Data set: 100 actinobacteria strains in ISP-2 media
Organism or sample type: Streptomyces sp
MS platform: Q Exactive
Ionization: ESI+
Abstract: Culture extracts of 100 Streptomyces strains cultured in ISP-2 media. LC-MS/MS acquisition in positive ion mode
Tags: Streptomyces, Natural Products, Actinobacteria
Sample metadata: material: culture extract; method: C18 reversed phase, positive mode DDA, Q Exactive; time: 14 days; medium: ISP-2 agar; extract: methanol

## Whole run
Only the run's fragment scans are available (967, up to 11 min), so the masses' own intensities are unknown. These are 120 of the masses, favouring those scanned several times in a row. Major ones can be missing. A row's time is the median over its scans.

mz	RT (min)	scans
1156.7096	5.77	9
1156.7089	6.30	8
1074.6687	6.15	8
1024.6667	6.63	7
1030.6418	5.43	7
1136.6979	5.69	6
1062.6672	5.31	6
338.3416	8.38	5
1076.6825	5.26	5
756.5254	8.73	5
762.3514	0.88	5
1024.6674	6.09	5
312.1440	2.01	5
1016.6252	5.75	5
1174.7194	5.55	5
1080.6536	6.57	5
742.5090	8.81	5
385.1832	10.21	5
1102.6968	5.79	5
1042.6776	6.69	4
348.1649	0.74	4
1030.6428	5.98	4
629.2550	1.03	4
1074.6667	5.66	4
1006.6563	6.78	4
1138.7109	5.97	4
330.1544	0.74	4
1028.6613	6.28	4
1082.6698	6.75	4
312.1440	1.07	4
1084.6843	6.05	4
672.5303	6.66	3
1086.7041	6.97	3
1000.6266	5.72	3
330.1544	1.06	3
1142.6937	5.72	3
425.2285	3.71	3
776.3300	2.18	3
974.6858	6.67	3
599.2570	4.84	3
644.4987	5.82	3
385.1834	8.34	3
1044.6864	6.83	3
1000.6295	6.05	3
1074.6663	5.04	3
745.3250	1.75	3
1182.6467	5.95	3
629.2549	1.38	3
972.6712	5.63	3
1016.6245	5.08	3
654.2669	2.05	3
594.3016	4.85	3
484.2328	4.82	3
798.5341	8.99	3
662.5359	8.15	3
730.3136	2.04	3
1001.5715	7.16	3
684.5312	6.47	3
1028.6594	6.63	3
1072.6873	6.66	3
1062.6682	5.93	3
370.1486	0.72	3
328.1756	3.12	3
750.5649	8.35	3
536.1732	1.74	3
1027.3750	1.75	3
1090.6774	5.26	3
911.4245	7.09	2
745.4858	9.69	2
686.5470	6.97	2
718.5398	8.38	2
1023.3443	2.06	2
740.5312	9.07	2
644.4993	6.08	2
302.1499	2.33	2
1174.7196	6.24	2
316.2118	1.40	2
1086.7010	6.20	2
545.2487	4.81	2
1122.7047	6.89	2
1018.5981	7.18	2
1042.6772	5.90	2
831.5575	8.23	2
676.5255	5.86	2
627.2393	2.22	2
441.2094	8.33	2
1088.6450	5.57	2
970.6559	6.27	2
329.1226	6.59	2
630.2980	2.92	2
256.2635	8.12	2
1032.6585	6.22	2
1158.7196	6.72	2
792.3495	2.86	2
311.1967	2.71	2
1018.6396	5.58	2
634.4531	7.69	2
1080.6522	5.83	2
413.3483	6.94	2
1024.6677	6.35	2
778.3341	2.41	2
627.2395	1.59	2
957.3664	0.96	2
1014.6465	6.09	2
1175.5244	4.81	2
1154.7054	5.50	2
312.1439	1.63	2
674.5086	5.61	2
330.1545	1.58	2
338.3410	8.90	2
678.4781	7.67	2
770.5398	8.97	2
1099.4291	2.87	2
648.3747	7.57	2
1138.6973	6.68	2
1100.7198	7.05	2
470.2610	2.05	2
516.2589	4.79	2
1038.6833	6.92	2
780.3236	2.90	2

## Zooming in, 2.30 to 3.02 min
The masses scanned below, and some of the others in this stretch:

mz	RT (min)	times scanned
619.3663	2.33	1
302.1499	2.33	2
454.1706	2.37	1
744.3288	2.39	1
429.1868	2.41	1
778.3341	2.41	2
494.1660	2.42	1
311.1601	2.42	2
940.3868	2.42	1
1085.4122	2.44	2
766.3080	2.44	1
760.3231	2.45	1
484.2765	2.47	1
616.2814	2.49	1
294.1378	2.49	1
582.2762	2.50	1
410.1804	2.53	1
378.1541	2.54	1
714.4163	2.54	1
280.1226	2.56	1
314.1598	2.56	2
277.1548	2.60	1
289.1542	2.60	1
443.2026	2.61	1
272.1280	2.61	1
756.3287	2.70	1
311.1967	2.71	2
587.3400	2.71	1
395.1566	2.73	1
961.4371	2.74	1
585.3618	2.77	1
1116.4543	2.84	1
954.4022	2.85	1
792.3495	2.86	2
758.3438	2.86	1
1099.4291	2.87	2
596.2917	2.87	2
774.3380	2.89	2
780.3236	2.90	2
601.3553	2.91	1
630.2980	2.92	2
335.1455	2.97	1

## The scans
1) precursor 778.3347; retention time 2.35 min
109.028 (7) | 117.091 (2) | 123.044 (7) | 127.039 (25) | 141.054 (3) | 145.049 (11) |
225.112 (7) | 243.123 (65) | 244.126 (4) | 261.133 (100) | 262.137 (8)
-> Tentative composition C31H56NO21+.

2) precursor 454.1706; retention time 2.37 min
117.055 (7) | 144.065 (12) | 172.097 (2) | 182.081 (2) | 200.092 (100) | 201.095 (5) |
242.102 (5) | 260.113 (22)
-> Tentative composition C21H28NO10+.

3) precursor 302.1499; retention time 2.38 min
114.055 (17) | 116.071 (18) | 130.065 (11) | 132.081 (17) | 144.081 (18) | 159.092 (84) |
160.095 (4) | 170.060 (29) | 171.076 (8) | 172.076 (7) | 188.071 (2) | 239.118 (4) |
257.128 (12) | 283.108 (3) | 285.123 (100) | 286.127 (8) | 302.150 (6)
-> Level 2: trp-pro | C16H19N3O3 | [M+H]+ | NC(Cc1c[nH]c2ccccc12)C(=O)N1CCCC1C(=O)O

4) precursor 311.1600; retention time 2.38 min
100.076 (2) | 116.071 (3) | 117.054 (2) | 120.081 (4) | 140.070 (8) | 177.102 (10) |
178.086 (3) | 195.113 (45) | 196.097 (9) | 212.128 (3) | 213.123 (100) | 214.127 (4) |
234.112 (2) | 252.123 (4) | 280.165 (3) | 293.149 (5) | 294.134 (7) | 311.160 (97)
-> The ion is C15H23N2O5+.

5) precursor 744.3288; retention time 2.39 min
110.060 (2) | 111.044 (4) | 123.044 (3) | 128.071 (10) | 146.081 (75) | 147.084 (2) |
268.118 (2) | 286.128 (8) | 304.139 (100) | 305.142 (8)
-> Level 4: C31H54NO19+.

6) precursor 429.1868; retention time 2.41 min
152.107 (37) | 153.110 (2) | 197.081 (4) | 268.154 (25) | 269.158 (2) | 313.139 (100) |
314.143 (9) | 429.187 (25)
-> Formula candidates: C19H29N2O9+ 0.57.

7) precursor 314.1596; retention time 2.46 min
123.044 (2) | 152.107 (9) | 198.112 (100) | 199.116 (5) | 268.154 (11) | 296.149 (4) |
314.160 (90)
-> C15H24NO6+; most likely C15H23NO6 as [M+H]+. No structure assigned.

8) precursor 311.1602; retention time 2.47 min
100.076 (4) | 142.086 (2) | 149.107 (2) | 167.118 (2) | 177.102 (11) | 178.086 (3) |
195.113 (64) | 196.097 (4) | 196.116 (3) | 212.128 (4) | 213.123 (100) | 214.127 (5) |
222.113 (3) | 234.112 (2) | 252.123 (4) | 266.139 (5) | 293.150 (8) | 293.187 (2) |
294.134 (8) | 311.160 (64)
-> The ion is C15H23N2O5+.

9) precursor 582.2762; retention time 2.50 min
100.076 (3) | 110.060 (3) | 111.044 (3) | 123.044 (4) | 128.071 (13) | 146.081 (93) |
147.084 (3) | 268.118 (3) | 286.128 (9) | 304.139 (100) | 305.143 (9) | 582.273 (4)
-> Level 4: C25H44NO14+.

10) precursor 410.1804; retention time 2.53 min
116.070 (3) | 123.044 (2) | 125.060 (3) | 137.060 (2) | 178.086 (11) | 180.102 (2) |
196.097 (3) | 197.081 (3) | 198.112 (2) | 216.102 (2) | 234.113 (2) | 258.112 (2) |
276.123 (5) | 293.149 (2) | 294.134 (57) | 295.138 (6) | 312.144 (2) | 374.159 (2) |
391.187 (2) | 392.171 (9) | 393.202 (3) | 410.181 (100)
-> Tentative composition C20H28NO8+.

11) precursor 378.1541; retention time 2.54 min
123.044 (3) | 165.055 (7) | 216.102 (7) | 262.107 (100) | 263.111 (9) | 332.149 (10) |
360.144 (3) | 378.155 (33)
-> Mass differences fit CH2O2 to 332.149. Tentative composition C19H24NO7+.

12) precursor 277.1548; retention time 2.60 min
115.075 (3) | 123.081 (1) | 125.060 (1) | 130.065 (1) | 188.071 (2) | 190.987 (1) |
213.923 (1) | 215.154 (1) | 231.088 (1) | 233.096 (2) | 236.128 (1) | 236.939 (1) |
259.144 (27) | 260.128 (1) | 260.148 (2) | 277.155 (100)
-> C15H21N2O3+; most likely C15H20N2O3 as [M+H]+. No structure assigned.

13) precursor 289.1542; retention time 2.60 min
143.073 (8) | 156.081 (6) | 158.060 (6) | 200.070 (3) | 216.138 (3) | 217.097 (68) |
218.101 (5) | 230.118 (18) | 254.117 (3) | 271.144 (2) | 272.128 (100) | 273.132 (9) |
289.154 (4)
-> C16H21N2O3+; most likely C16H20N2O3 as [M+H]+. No structure assigned. Likely class: Indoles and derivatives.

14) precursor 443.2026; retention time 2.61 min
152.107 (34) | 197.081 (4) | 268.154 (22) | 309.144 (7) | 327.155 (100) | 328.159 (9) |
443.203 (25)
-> Small ions: 152.107 C9H14NO+. Formula candidates: C20H31N2O9+ 0.75; C21H35N2O4S2+ 0.12. The first would be C20H30N2O9 as [M+H]+.

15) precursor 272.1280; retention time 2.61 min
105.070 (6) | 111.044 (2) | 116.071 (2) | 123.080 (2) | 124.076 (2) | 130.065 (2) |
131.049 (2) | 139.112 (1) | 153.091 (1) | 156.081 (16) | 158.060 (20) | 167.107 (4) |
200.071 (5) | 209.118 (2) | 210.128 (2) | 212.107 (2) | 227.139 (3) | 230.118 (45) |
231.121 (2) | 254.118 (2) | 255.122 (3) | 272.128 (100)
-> Elutes with scan 13, and together they fit one molecule, C16H20N2O3, as [M+H]+ there and [M+H-NH3]+ here. The ion is then C16H18NO3+.

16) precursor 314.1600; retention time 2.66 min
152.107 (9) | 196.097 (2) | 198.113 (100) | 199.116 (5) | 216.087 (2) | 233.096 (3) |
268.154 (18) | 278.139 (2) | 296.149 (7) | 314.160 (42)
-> C15H24NO6+; most likely C15H23NO6 as [M+H]+. No structure assigned.

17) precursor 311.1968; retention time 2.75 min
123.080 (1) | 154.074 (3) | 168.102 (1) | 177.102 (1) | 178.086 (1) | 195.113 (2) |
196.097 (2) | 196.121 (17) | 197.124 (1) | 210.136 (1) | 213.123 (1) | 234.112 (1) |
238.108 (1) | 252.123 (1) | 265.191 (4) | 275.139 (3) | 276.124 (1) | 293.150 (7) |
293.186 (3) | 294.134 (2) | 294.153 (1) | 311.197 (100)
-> Mass differences fit H2O to 293.186, CH2O2 to 265.191. Tentative composition C16H27N2O4+.

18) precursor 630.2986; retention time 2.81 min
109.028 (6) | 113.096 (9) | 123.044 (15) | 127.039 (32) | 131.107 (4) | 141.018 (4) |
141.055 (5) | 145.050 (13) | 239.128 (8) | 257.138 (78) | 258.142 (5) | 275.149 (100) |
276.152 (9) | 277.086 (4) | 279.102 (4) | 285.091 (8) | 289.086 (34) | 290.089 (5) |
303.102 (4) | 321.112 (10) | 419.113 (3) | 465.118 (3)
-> Small ions: 127.039 C6H7O3+, 109.028 C6H5O2+.

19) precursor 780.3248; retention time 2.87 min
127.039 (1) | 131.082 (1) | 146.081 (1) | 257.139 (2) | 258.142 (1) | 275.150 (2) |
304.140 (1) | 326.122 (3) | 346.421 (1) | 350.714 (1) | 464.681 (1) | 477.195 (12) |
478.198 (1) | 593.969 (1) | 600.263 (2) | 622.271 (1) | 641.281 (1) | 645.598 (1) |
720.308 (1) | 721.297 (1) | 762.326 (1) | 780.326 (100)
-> Mass differences fit C6H12O6 to 600.263. Small ions: 146.081 C6H12NO3+, 127.039 C6H7O3+.

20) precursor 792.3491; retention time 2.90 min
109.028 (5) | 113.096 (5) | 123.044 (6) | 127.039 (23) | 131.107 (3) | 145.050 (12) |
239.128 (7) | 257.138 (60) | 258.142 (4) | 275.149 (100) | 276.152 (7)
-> Small ions: 127.039 C6H7O3+, 109.028 C6H5O2+.

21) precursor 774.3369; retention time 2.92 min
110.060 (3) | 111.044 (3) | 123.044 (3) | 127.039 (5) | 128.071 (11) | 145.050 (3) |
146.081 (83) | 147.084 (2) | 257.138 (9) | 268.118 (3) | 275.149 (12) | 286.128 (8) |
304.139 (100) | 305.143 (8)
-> Small ions: 146.081 C6H12NO3+, 128.071 C6H10NO2+.

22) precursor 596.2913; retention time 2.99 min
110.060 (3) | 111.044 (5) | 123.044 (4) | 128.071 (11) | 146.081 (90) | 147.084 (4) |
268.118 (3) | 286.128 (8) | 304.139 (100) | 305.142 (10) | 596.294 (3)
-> Small ions: 146.081 C6H12NO3+, 128.071 C6H10NO2+, 111.044 C6H7O2+. Formula candidates: C26H46NO14+ 0.84.

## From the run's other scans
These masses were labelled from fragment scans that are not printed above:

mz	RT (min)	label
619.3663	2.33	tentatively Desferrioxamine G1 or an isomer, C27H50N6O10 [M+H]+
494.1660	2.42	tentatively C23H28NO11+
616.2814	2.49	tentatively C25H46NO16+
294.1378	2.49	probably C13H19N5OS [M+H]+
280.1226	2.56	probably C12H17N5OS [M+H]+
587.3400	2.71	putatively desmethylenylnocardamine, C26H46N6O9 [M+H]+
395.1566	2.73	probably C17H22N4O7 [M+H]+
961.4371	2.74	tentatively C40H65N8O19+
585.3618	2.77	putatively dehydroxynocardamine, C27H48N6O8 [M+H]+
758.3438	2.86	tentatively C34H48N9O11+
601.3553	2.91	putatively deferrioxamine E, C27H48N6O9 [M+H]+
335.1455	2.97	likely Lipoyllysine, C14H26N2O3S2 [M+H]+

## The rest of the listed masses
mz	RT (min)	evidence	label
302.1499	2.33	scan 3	putatively trp-pro, C16H19N3O3 [M+H]+
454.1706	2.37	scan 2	tentatively C21H28NO10+
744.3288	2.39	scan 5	C31H54NO19+
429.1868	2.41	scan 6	unknown
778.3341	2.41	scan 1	tentatively C31H56NO21+
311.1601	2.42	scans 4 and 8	C15H23N2O5+
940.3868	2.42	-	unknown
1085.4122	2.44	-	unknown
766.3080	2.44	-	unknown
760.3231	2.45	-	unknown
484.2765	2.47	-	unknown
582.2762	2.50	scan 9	C25H44NO14+
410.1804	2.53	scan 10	tentatively C20H28NO8+
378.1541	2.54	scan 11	tentatively C19H24NO7+
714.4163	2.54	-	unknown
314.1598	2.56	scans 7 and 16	probably C15H23NO6 [M+H]+
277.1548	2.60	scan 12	probably C15H20N2O3 [M+H]+
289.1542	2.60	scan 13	probably C16H20N2O3 [M+H]+
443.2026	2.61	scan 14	unknown
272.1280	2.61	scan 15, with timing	probably [M+H-NH3]+ of the molecule that gives 289.1542 (C16H20N2O3)
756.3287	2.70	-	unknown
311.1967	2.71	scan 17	tentatively C16H27N2O4+
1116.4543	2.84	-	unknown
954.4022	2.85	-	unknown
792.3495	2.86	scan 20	unknown
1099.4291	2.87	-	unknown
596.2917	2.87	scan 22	unknown
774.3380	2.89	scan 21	unknown
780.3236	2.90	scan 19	unknown
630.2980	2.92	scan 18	unknown

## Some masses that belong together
- At 2.60 min, 2 masses probably come from one molecule, C16H20N2O3: 289.1542 [M+H]+ and 272.1280 [M+H-NH3]+.